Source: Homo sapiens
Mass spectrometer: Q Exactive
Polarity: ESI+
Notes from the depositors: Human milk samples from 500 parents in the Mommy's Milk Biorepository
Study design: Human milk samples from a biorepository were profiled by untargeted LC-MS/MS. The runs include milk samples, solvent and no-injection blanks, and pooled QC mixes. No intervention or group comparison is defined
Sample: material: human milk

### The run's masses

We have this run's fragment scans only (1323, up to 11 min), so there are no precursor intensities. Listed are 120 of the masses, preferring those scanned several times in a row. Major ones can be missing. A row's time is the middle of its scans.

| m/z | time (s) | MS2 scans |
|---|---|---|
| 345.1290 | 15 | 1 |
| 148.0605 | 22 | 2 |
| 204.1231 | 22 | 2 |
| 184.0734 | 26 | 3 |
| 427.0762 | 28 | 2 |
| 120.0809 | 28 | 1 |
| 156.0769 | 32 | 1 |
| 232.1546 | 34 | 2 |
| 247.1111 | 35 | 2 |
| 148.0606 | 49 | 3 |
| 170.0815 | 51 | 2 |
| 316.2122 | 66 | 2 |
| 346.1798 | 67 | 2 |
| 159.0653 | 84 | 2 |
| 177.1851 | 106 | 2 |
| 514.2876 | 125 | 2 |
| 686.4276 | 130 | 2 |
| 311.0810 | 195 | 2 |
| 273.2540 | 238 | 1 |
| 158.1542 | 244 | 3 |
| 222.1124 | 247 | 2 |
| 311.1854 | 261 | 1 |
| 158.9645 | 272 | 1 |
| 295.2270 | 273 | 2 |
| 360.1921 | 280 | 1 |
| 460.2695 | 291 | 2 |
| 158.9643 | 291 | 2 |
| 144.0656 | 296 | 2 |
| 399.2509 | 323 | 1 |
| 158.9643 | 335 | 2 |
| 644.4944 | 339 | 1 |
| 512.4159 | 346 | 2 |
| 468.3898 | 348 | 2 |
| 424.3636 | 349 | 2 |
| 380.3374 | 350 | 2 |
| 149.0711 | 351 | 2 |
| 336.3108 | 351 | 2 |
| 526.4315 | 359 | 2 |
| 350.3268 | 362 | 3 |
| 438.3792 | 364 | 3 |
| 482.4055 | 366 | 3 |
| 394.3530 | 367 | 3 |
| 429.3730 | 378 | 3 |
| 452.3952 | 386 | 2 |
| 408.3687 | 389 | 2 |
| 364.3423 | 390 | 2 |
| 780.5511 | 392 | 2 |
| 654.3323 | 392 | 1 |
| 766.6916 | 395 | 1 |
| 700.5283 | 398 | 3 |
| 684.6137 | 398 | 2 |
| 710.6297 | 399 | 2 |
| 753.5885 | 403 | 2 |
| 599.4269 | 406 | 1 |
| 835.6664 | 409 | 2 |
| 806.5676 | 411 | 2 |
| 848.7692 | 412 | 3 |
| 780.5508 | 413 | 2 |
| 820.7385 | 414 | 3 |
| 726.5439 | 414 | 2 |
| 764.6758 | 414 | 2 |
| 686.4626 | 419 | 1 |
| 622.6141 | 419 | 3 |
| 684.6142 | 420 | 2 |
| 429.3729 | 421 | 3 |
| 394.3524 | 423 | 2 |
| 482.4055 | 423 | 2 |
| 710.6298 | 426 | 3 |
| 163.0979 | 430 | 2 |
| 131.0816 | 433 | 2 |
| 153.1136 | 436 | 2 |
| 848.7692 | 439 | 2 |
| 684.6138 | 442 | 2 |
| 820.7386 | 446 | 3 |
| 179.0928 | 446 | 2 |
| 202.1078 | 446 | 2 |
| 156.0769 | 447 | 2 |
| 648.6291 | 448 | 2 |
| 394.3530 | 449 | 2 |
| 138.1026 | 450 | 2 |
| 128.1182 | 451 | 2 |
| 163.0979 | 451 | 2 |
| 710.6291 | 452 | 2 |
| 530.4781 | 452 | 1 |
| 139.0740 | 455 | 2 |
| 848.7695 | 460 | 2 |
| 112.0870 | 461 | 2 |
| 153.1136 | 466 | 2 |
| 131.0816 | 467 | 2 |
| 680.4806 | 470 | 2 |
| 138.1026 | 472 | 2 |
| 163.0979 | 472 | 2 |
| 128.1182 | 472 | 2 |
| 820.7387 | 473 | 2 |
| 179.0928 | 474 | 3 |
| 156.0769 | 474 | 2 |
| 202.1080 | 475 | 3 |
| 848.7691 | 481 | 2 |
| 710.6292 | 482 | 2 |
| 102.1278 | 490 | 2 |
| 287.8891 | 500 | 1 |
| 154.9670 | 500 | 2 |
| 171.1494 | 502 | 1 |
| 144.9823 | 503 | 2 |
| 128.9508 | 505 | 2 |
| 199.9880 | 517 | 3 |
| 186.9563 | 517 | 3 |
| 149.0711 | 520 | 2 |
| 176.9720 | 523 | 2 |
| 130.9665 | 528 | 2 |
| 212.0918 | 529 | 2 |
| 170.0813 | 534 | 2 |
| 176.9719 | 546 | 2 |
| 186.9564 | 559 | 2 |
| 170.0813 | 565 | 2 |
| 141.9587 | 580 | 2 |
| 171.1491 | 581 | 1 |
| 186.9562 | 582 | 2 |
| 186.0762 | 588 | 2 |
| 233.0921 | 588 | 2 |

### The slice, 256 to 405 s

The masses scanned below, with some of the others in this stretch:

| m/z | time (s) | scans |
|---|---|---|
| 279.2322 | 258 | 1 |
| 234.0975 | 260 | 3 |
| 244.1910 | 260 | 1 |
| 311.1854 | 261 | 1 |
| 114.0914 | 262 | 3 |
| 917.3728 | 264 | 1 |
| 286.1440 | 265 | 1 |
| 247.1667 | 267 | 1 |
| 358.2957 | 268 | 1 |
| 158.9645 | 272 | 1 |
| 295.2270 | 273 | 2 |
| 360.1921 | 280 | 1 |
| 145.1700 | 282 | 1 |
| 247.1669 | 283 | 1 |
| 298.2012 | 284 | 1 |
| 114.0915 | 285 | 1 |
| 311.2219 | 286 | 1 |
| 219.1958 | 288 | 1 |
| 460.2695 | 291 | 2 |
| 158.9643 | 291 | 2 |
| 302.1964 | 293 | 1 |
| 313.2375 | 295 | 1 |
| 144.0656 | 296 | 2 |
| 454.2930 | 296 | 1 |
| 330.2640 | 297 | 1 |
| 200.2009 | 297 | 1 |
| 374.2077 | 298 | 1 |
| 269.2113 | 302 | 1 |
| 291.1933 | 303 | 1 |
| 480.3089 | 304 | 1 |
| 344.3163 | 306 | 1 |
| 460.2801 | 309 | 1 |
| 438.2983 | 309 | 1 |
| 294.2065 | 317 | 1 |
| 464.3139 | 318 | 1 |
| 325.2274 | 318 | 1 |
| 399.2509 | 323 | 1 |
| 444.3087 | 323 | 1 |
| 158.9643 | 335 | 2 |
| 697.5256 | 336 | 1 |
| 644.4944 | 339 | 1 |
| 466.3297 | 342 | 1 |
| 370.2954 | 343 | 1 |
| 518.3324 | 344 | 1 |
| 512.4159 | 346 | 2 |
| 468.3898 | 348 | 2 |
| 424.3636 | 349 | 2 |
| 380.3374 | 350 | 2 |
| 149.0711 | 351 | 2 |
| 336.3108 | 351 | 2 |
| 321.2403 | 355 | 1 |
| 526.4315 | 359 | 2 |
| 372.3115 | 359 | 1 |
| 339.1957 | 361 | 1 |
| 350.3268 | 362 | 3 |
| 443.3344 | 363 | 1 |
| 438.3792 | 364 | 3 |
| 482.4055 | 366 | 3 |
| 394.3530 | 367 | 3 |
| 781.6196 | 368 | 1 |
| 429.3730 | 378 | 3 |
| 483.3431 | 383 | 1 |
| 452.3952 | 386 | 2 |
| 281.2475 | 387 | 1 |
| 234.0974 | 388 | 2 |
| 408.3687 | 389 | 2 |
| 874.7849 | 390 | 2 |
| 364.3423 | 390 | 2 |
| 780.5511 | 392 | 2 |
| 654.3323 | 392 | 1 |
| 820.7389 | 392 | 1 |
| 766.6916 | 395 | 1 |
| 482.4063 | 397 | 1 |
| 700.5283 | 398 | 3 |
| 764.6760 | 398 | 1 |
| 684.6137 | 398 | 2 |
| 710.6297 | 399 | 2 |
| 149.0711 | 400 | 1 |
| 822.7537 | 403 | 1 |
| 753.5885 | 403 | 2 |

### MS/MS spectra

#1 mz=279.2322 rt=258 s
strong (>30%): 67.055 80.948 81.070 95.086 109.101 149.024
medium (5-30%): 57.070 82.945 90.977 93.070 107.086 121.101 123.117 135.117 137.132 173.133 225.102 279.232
The ion is C18H31O2+. Class: Fatty Acyls.
Peak formulas, by exact mass:
- 279.232 C18H31O2+ (precursor)
- 137.132 C10H17+ loss of C8H14O2
- 135.117 C10H15+ loss of C8H16O2
- 123.117 C9H15+ loss of C9H16O2
- 121.101 C9H13+ loss of C9H18O2
- 109.101 C8H13+ loss of C10H18O2
- 107.086 C8H11+ loss of C10H20O2
- 95.086 C7H11+ loss of C11H20O2
- 93.070 C7H9+ loss of C11H22O2
- 81.070 C6H9+ loss of C12H22O2
- 67.055 C5H7+
- 57.070 C4H9+

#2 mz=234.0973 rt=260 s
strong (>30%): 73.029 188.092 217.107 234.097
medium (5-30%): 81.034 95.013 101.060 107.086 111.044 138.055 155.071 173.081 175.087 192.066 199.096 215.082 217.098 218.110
The ion is C9H16NO6+.
Candidates for C9H15NO6 [M+H]+, with the chance of each:
- 0.17 2-[bis(2-formyloxyethyl)amino]ethyl formate, O=COCCN(CCOC=O)CCOC=O
- 0.04 2-[(1-carboxy-2-methylpropyl)amino]butanedioic acid, CC(C)C(NC(CC(=O)O)C(=O)O)C(=O)O
- 0.03 2-[[(1S)-1-carboxyethyl]amino]hexanedioic acid, CC(NC(CCCC(=O)O)C(=O)O)C(=O)O
- 0.76 other
Peak formulas, by exact mass:
- 234.097 C9H16NO6+ (precursor)
- 188.092 C8H14NO4+ loss of CH2O2
- 173.081 C8H13O4+ loss of CH3NO2
- 155.071 C8H11O3+ loss of CH5NO3
- 138.055 C7H8NO2+
- 111.044 C6H7O2+ loss of C3H9NO4
- 107.086 C8H11+ loss of CH5NO6
- 101.060 C5H9O2+ loss of C4H7NO4
- 95.013 C5H3O2+
- 81.034 C5H5O+ loss of C4H11NO5
- 73.029 C3H5O2+ loss of C6H11NO4

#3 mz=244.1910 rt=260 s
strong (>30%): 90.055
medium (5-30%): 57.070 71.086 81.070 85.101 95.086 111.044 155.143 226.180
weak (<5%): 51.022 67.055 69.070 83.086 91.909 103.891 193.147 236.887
Ion C13H26NO3+, likely [M+H]+ of C13H25NO3; structure open. Class: Carboxylic acids and derivatives.
Candidates for C13H25NO3 [M+H]+, with the chance of each:
- 0.24 Ala-C10:0, CCCCCCCCCC(=O)NC(C)C(=O)O
- 0.76 other
Peak formulas, by exact mass:
- 226.180 C13H24NO2+ loss of H2O
- 155.143 C10H19O+ loss of C3H7NO2
- 111.044 C6H7O2+
- 95.086 C7H11+ loss of C6H15NO3
- 90.055 C3H8NO2+ loss of C10H18O
- 85.101 C6H13+ loss of C7H13NO3
- 83.086 C6H11+ loss of C7H15NO3
- 81.070 C6H9+ loss of C7H17NO3
- 71.086 C5H11+ loss of C8H15NO3
- 69.070 C5H9+ loss of C8H17NO3
- 67.055 C5H7+ loss of C8H19NO3
- 57.070 C4H9+ loss of C9H17NO3

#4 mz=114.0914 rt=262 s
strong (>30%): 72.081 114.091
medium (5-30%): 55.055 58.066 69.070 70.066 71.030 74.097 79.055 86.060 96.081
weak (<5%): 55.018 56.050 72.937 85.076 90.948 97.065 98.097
The ion is C6H12NO+.
Peak formulas, by exact mass:
- 114.091 C6H12NO+ (precursor)
- 97.065 C6H9O+ loss of NH3
- 96.081 C6H10N+ loss of H2O
- 86.060 C4H8NO+ loss of C2H4
- 79.055 C6H7+ loss of H2O + NH3
- 72.081 C4H10N+ loss of C2H2O
- 70.066 C4H8N+ loss of C2H4O
- 69.070 C5H9+ loss of CH3NO
- 58.066 C3H8N+ loss of C3H4O
- 56.050 C3H6N+ loss of C3H6O
- 55.055 C4H7+ loss of C2H5NO
- 55.018 C3H3O+ loss of C3H9N

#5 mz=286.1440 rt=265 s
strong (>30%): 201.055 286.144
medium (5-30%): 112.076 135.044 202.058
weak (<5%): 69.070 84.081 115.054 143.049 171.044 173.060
The ion is C17H20NO3+. Class: Benzodioxoles.
Peak formulas, by exact mass:
- 286.144 C17H20NO3+ (precursor)
- 201.055 C12H9O3+ loss of C5H11N
- 171.044 C11H7O2+ loss of C6H13NO
- 135.044 C8H7O2+ loss of C9H13NO
- 112.076 C6H10NO+ loss of C11H10O2
- 69.070 C5H9+

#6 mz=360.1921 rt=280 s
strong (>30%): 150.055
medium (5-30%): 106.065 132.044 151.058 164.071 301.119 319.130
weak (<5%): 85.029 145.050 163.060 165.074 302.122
Ion C19H26N3O4+, likely [M+NH4]+ of C19H22N2O4; structure open. Class: Benzene and substituted derivatives.
Candidates for C19H22N2O4 [M+NH4]+, with the chance of each:
- 0.21 COC(=O)Nc1ccc(Cc2ccc(NC(=O)OC(C)C)cc2)cc1 (in silico)
- 0.05 CCCOC(=O)Nc1ccc(Cc2ccc(NC(=O)OC)cc2)cc1
- 0.74 other
Peak formulas, by exact mass:
- 301.119 C16H17N2O4+ loss of C3H9N
- 164.071 C9H10NO2+ loss of C10H16N2O2
- 150.055 C8H8NO2+
- 132.044 C8H6NO+
- 106.065 C7H8N+

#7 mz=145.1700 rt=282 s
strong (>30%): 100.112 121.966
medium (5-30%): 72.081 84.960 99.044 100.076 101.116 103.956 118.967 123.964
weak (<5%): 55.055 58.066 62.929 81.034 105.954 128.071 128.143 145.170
Ion C8H21N2+, likely [M+H]+ of C8H20N2; structure open. Class: Organonitrogen compounds.
Candidates for C8H20N2 [M+H]+, with the chance of each:
- 0.32 N,N'-diethylbutane-1,4-diamine, CCNCCCCNCC
- 0.68 other
Peak formulas, by exact mass:
- 145.170 C8H21N2+ (precursor)
- 100.112 C6H14N+ loss of C2H7N
- 72.081 C4H10N+ loss of C4H11N
- 58.066 C3H8N+ loss of C5H13N

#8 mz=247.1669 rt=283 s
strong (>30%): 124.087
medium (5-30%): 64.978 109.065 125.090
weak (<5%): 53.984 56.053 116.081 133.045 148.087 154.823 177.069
The ion is C12H19N6+.
Peak formulas, by exact mass:
- 124.087 C6H10N3+ loss of C6H9N3

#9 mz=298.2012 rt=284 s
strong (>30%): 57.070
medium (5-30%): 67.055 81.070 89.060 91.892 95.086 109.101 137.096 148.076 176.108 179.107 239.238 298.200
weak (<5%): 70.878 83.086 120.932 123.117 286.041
Ion C16H28NO4+, likely [M+NH4]+ of C16H24O4; structure open.
Peak formulas, by exact mass:
- 298.200 C16H28NO4+ (precursor)
- 179.107 C11H15O2+ loss of C5H13NO2
- 137.096 C9H13O+ loss of C7H15NO3
- 123.117 C9H15+ loss of C7H13NO4
- 109.101 C8H13+ loss of C8H15NO4
- 95.086 C7H11+
- 83.086 C6H11+
- 81.070 C6H9+
- 67.055 C5H7+
- 57.070 C4H9+

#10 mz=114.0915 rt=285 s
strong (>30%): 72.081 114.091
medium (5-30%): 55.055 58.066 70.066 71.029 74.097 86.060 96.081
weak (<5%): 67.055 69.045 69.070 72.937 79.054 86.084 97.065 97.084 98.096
Ion C6H12NO+, likely [M+H]+ of C6H11NO; structure open.
Candidates for C6H11NO [M+H]+, with the chance of each:
- 0.08 3-iminohexan-2-one, CCCC(=N)C(C)=O
- 0.05 2-Acetylpyrrolidine, CC(=O)C1CCCN1
- 0.03 5-iminohexan-2-one, CC(=N)CCC(C)=O
- 0.84 other
Peak formulas, by exact mass:
- 114.091 C6H12NO+ (precursor)
- 97.065 C6H9O+ loss of NH3
- 96.081 C6H10N+ loss of H2O
- 86.060 C4H8NO+ loss of C2H4
- 79.054 C6H7+ loss of H2O + NH3
- 72.081 C4H10N+ loss of C2H2O
- 70.066 C4H8N+ loss of C2H4O
- 69.070 C5H9+ loss of CH3NO
- 67.055 C5H7+ loss of CH5NO
- 58.066 C3H8N+ loss of C3H4O
- 55.055 C4H7+ loss of C2H5NO

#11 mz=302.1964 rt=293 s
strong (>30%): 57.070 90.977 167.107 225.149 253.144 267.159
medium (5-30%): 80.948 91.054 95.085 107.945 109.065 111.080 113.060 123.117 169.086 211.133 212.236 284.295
Ion C15H28NO5+, likely [M+NH4]+ of C15H24O5; structure open.
Peak formulas, by exact mass:
- 267.159 C15H23O4+ loss of H2O + NH3
- 253.144 C14H21O4+
- 225.149 C13H21O3+ loss of C2H7NO2
- 211.133 C12H19O3+ loss of C3H9NO2
- 169.086 C9H13O3+ loss of C6H15NO2
- 167.107 C10H15O2+ loss of C5H13NO3
- 123.117 C9H15+ loss of C6H13NO5
- 113.060 C6H9O2+ loss of C9H19NO3
- 111.080 C7H11O+ loss of C8H17NO4
- 109.065 C7H9O+ loss of C8H19NO4
- 95.085 C7H11+
- 91.054 C7H7+
- 57.070 C4H9+

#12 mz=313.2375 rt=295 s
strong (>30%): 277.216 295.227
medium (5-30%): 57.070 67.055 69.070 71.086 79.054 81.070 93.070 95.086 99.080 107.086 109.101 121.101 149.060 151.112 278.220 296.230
Ion C18H33O4+, likely [M+H]+ of C18H32O4; structure open.
Peak formulas, by exact mass:
- 295.227 C18H31O3+ loss of H2O
- 277.216 C18H29O2+ loss of 2 H2O
- 151.112 C10H15O+ loss of C8H18O3
- 149.060 C9H9O2+
- 121.101 C9H13+ loss of C9H20O4
- 109.101 C8H13+
- 107.086 C8H11+
- 99.080 C6H11O+
- 95.086 C7H11+
- 93.070 C7H9+
- 81.070 C6H9+
- 79.054 C6H7+
- 71.086 C5H11+
- 69.070 C5H9+
- 67.055 C5H7+
- 57.070 C4H9+

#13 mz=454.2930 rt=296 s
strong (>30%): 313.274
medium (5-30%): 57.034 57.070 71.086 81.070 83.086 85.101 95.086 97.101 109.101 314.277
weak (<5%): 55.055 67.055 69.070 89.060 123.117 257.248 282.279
Lipid: LPE 16:0 (C21H44NO7P, [M+H]+).
Peak formulas, by exact mass:
- 313.274 C19H37O3+ loss of C2H8NO4P
- 257.248 C16H33O2+ loss of C5H12NO5P
- 109.101 C8H13+
- 97.101 C7H13+
- 95.086 C7H11+
- 85.101 C6H13+
- 83.086 C6H11+
- 81.070 C6H9+
- 71.086 C5H11+
- 57.070 C4H9+
- 57.034 C3H5O+

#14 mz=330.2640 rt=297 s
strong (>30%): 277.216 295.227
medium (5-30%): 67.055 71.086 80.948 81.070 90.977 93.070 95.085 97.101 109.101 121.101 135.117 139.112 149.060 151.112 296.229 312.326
Appears at about the same time as scan 12, and the two masses fit one molecule, C18H32O4, as [M+H]+ there and [M+NH4]+ here. So this ion is probably C18H36NO4+.
Candidates for C18H32O4 [M+NH4]+, with the chance of each:
- 0.32 10,13-dioxooctadecanoic acid, CCCCCC(=O)CCC(=O)CCCCCCCCC(=O)O
- 0.06 CCCCCC1OC1CC1OC1CCCCCCCC(=O)O
- 0.62 other
Peak formulas, by exact mass:
- 295.227 C18H31O3+ loss of H2O + NH3
- 277.216 C18H29O2+ loss of 2 H2O + NH3
- 151.112 C10H15O+
- 149.060 C9H9O2+
- 139.112 C9H15O+ loss of C9H21NO3
- 135.117 C10H15+
- 121.101 C9H13+
- 109.101 C8H13+
- 97.101 C7H13+
- 95.085 C7H11+
- 93.070 C7H9+
- 81.070 C6H9+
- 71.086 C5H11+
- 67.055 C5H7+

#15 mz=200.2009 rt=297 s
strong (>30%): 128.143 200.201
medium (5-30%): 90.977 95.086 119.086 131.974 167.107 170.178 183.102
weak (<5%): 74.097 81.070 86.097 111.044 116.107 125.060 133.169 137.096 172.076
The ion is C12H26NO+.
Peak formulas, by exact mass:
- 200.201 C12H26NO+ (precursor)
- 128.143 C8H18N+ loss of C4H8O
- 116.107 C6H14NO+ loss of C6H12
- 95.086 C7H11+
- 86.097 C5H12N+ loss of C7H14O
- 81.070 C6H9+
- 74.097 C4H12N+ loss of C8H14O

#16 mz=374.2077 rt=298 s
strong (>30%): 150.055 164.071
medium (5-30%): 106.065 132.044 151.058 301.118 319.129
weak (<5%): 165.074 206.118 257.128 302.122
Ion C20H28N3O4+, likely [M+NH4]+ of C20H24N2O4; structure open. Class: Benzene and substituted derivatives.
Candidates for C20H24N2O4 [M+NH4]+, with the chance of each:
- 0.10 COC(=O)Nc1ccc(Cc2ccc(NC(=O)OC(C)(C)C)cc2)cc1 (in silico)
- 0.05 CCCCOC(=O)Nc1ccc(Cc2ccc(NC(=O)OC)cc2)cc1
- 0.85 other
Peak formulas, by exact mass:
- 301.118 C16H17N2O4+ loss of C4H11N
- 164.071 C9H10NO2+
- 150.055 C8H8NO2+
- 132.044 C8H6NO+
- 106.065 C7H8N+

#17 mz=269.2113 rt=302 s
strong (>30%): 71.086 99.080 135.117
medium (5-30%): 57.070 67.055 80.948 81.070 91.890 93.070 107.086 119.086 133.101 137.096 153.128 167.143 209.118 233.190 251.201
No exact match. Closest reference: FA 18:2;O ([M+H]+ 297.2424), shifted by -28.0313 (-C2H4). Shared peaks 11, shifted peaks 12. So [M+H]+ of C16H28O3. The scaffold is a hypothesis.
Peak formulas, by exact mass:
- 251.201 C16H27O2+ loss of H2O
- 233.190 C16H25O+ loss of 2 H2O
- 167.143 C11H19O+ loss of C5H10O2
- 153.128 C10H17O+ loss of C6H12O2
- 137.096 C9H13O+ loss of C7H16O2
- 135.117 C10H15+ loss of C6H14O3
- 133.101 C10H13+
- 119.086 C9H11+
- 107.086 C8H11+ loss of C8H18O3
- 99.080 C6H11O+ loss of C10H18O2
- 93.070 C7H9+ loss of C9H20O3
- 81.070 C6H9+ loss of C10H20O3
- 71.086 C5H11+ loss of C11H18O3
- 67.055 C5H7+
- 57.070 C4H9+

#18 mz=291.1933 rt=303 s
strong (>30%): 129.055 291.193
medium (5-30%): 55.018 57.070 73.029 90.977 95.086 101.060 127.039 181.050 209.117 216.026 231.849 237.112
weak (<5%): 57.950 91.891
Appears at about the same time as scan 17, and together they fit one molecule, C16H28O3, as [M+H]+ there and [M+Na]+ here. That would make the ion C16H28NaO3+.
Peak formulas, by exact mass:
- 291.193 C16H28NaO3+ (precursor)
- 129.055 C6H9O3+ loss of C10H19Na
- 127.039 C6H7O3+ loss of C10H21Na
- 101.060 C5H9O2+ loss of C11H19NaO
- 95.086 C7H11+ loss of C9H17NaO3
- 73.029 C3H5O2+
- 57.070 C4H9+
- 55.018 C3H3O+

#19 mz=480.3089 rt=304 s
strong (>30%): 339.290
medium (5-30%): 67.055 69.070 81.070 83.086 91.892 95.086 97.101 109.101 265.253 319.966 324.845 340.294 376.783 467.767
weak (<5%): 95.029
LPE 18:1, C23H46NO7P, [M+H]+; lysophosphatidylethanolamine by its class-specific fragments.
Peak formulas, by exact mass:
- 339.290 C21H39O3+ loss of C2H8NO4P
- 265.253 C18H33O+
- 109.101 C8H13+
- 97.101 C7H13+
- 95.086 C7H11+
- 83.086 C6H11+
- 81.070 C6H9+
- 69.070 C5H9+
- 67.055 C5H7+

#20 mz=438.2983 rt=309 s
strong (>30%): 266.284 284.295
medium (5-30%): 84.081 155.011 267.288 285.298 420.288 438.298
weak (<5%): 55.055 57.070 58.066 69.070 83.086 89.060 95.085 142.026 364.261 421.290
Lipid LPE O-16:1 (C21H44NO6P, [M+H]+), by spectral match. Compound class: ether lysophosphatidylethanolamine.
Peak formulas, by exact mass:
- 438.298 C21H45NO6P+ (precursor)
- 420.288 C21H43NO5P+ loss of H2O
- 364.261 C18H39NO4P+ loss of C3H6O2
- 284.295 C18H38NO+ loss of C3H7O5P
- 266.284 C18H36N+ loss of C3H9O6P
- 155.011 C3H8O5P+
- 142.026 C2H9NO4P+
- 95.085 C7H11+
- 84.081 C5H10N+
- 83.086 C6H11+

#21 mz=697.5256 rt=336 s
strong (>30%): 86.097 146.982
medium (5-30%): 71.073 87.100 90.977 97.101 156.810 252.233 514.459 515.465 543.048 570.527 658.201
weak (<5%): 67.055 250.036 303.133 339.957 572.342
Lipid SM 32:1;O2 (C37H75N2O6P, [M+Na]+); chains and positions are not fixed. This scan alone may not settle the call.
Peak formulas, by exact mass:
- 514.459 C32H61NNaO2+ loss of C5H14NO4P
- 303.133 C12H25NaO5P+
- 252.233 C16H30NO+
- 146.982 C2H5NaO4P+
- 97.101 C7H13+
- 86.097 C5H12N+
- 67.055 C5H7+

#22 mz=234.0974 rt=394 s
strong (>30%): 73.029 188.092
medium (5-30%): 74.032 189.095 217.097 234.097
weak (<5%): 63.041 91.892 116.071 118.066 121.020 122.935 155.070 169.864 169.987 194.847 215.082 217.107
Ion C9H16NO6+, likely [M+H]+ of C9H15NO6; structure open. Class: Carboxylic acids and derivatives. This scan alone may not settle the call.
Candidates for C9H15NO6 [M+H]+, with the chance of each:
- 0.41 2-[bis(2-formyloxyethyl)amino]ethyl formate, O=COCCN(CCOC=O)CCOC=O
- 0.04 3-[bis(2-formyloxyethyl)amino]propanoic acid, O=COCCN(CCOC=O)CCC(=O)O
- 0.55 other
Peak formulas, by exact mass:
- 234.097 C9H16NO6+ (precursor)
- 188.092 C8H14NO4+ loss of CH2O2
- 116.071 C5H10NO2+ loss of C4H6O4
- 73.029 C3H5O2+ loss of C6H11NO4

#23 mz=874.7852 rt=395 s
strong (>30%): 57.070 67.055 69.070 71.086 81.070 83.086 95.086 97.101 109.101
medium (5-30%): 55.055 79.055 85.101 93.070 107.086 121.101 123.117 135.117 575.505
Ion formula probably C55H104NO6+.
Peak formulas, by exact mass:
- 575.505 C37H67O4+
- 135.117 C10H15+
- 123.117 C9H15+
- 121.101 C9H13+
- 109.101 C8H13+
- 107.086 C8H11+
- 97.101 C7H13+
- 95.086 C7H11+
- 93.070 C7H9+
- 85.101 C6H13+
- 83.086 C6H11+
- 81.070 C6H9+
- 79.055 C6H7+
- 71.086 C5H11+
- 69.070 C5H9+
- 67.055 C5H7+
- 57.070 C4H9+
- 55.055 C4H7+

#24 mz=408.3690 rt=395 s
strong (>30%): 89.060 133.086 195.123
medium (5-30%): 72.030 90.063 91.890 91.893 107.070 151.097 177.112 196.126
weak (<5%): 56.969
Tentatively 2-[2-[2-(2-tetradecoxyethoxy)ethoxy]ethoxy]ethanol, CCCCCCCCCCCCCCOCCOCCOCCOCCO or a related isomer (C22H46O5, [M+NH4]+). Class: Organooxygen compounds.
Peak formulas, by exact mass:
- 195.123 C8H19O5+
- 151.097 C6H15O4+
- 107.070 C4H11O3+

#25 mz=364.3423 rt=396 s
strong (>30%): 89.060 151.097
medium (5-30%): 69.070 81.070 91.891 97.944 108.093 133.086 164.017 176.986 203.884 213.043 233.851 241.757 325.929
Ion C20H46NO4+, likely [M+NH4]+ of C20H42O4; structure open.
Candidates for C20H42O4 [M+NH4]+, with the chance of each:
- 0.51 2-[2-(2-tetradecoxyethoxy)ethoxy]ethanol, CCCCCCCCCCCCCCOCCOCCOCCO
- 0.05 2-[2-(2-tetradecan-2-yloxyethoxy)ethoxy]ethanol, CCCCCCCCCCCCC(C)OCCOCCOCCO
- 0.44 other
Peak formulas, by exact mass:
- 151.097 C6H15O4+
- 81.070 C6H9+
- 69.070 C5H9+

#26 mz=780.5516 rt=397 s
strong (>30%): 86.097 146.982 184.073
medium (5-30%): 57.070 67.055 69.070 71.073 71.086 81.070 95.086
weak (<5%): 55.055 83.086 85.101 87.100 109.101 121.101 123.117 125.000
Ion formula probably C44H79NO8P+. Class: Glycerophospholipids.
Peak formulas, by exact mass:
- 184.073 C5H15NO4P+
- 109.101 C8H13+
- 95.086 C7H11+
- 86.097 C5H12N+
- 81.070 C6H9+
- 71.086 C5H11+
- 69.070 C5H9+
- 67.055 C5H7+
- 57.070 C4H9+

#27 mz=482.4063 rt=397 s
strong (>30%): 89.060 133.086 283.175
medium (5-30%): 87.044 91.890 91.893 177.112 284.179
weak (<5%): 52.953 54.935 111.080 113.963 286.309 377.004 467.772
Ion C25H56NO7+, likely [M+NH4]+ of C25H52O7; structure open. Class: Organooxygen compounds.
Candidates for C25H52O7 [M+NH4]+, with the chance of each:
- 0.28 CCCCCCCCCCCCCOCCOCCOCCOCCOCCOCCO
- 0.06 CCCCCCCCCCCC(C)OCCOCCOCCOCCOCCOCCO (in silico)
- 0.66 other
Peak formulas, by exact mass:
- 283.175 C12H27O7+ loss of C13H29N
- 111.080 C7H11O+
- 87.044 C4H7O2+

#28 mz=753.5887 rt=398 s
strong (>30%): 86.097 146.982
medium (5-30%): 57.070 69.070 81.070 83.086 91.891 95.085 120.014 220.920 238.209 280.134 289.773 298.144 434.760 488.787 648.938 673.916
A weak lead: SM 36:1;O2, C41H83N2O6P, [M+Na]+.
Peak formulas, by exact mass:
- 146.982 C2H5NaO4P+
- 95.085 C7H11+
- 86.097 C5H12N+
- 83.086 C6H11+
- 81.070 C6H9+
- 69.070 C5H9+
- 57.070 C4H9+

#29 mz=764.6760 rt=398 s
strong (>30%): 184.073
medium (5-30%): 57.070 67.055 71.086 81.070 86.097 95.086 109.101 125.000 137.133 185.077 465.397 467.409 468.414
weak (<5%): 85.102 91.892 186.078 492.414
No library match. Formula: undetermined. Small ions: 137.133 C10H17+, 109.101 C8H13+, 95.086 C7H11+, 86.097 C5H12N+, 81.070 C6H9+, 71.086 C5H11+, 67.055 C5H7+, 57.070 C4H9+.

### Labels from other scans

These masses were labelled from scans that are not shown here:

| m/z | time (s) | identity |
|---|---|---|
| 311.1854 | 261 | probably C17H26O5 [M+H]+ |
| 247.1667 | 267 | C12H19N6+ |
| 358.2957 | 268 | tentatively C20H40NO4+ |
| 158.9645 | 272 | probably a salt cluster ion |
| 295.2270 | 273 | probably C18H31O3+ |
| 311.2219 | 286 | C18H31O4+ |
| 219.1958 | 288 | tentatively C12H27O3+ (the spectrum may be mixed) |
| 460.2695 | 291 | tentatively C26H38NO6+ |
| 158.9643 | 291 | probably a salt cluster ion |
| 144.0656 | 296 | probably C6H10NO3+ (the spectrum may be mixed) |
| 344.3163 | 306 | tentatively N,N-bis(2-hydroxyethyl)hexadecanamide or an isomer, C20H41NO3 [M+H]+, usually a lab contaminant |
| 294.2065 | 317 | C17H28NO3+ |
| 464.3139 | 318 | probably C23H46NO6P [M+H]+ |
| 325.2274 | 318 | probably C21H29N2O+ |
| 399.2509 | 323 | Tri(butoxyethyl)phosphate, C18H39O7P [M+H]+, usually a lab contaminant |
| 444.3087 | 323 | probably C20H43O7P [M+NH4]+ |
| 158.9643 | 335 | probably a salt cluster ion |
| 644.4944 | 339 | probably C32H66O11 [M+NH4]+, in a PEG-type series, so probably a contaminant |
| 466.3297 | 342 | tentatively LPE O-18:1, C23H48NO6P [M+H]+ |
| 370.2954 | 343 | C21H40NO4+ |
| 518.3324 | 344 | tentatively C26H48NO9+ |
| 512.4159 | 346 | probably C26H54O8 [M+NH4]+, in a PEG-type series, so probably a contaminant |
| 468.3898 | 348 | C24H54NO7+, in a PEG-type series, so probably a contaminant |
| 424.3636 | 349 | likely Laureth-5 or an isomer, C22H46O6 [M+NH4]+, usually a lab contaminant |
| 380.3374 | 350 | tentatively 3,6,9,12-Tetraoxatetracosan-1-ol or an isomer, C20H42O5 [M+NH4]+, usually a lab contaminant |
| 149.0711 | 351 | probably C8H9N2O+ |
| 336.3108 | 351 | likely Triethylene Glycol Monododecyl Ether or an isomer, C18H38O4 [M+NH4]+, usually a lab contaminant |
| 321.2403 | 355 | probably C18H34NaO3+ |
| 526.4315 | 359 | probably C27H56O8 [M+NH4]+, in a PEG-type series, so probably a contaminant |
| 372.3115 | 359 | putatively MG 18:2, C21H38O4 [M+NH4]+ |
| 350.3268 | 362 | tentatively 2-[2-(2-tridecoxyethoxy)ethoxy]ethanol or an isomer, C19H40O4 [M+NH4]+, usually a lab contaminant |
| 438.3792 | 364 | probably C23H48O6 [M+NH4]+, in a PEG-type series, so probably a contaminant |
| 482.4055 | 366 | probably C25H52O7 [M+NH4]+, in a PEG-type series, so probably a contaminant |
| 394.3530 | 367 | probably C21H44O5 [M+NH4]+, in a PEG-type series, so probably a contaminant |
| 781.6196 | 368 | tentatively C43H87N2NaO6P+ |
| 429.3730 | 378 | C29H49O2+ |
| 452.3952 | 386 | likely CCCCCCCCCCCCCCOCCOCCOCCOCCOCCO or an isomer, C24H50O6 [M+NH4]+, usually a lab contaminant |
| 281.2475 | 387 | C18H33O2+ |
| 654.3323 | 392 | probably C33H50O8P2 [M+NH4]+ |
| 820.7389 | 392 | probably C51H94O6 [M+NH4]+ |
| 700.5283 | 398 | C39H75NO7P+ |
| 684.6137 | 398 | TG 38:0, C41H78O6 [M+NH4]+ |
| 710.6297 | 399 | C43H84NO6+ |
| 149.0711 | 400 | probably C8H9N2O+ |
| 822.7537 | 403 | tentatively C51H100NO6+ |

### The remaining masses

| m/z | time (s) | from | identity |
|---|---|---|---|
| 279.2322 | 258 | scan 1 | C18H31O2+ |
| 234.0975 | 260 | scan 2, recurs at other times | C9H16NO6+ (perhaps background, or a peak's tail) |
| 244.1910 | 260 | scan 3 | probably C13H25NO3 [M+H]+ |
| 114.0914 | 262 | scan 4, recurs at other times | C6H12NO+ (perhaps background, or a peak's tail) |
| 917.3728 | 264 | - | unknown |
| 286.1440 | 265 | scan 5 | C17H20NO3+ |
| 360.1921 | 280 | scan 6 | probably C19H22N2O4 [M+NH4]+ |
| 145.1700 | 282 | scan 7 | probably C8H20N2 [M+H]+ |
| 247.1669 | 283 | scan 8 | C12H19N6+ |
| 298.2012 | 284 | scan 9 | probably C16H24O4 [M+NH4]+ |
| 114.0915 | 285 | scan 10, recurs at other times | probably C6H11NO [M+H]+ (perhaps background, or a peak's tail) |
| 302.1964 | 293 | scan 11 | probably C15H24O5 [M+NH4]+ |
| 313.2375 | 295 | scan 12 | probably C18H32O4 [M+H]+ |
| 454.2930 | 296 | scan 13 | LPE 16:0, C21H44NO7P [M+H]+ |
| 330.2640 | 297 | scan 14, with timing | probably [M+NH4]+ of the molecule that gives 313.2375 (C18H32O4) |
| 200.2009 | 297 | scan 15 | C12H26NO+ |
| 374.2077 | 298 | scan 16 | probably C20H24N2O4 [M+NH4]+ |
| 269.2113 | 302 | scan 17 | probably C16H28O3 [M+H]+ |
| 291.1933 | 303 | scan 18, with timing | probably [M+Na]+ of the molecule that gives 269.2113 (C16H28O3) |
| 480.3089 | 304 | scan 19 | LPE 18:1, C23H46NO7P [M+H]+ |
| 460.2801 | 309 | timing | probably [M+Na]+ of the molecule that gives 438.2983 (putatively LPE O-16:1) |
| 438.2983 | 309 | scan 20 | putatively LPE O-16:1, C21H44NO6P [M+H]+ |
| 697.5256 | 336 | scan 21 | likely SM 32:1;O2, C37H75N2O6P [M+Na]+ |
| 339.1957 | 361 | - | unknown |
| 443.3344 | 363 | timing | probably [M+Na]+ of the molecule that gives 438.3792 (C23H48O6), in a PEG-type series, so probably a contaminant |
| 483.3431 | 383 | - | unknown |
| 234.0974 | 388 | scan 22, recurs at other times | probably C9H15NO6 [M+H]+ (perhaps background, or a peak's tail) |
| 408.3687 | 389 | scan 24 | tentatively 2-[2-[2-(2-tetradecoxyethoxy)ethoxy]ethoxy]ethanol or an isomer, C22H46O5 [M+NH4]+, usually a lab contaminant |
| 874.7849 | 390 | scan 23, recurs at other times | tentatively C55H104NO6+ (perhaps background, or a peak's tail) |
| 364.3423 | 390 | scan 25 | probably C20H42O4 [M+NH4]+, in a PEG-type series, so probably a contaminant |
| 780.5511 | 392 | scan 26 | tentatively C44H79NO8P+ |
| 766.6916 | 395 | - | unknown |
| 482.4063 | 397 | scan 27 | probably C25H52O7 [M+NH4]+ |
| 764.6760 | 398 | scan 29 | unknown |
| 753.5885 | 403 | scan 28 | tentatively SM 36:1;O2, C41H83N2O6P [M+Na]+ |

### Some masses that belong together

- At 295 s, 2 masses probably come from one molecule, C18H32O4: 313.2375 [M+H]+ and 330.2640 [M+NH4]+.
- At 302 s, 2 masses probably come from one molecule, C16H28O3: 269.2113 [M+H]+ and 291.1933 [M+Na]+.
- At 309 s, 2 masses probably come from one molecule, putatively LPE O-16:1 (C21H44NO6P): 438.2983 [M+H]+ and 460.2801 [M+Na]+.
- At 364 s, 2 masses probably come from one molecule, C23H48O6, in a PEG-type series, so probably a contaminant: 438.3792 [M+NH4]+ and 443.3344 [M+Na]+.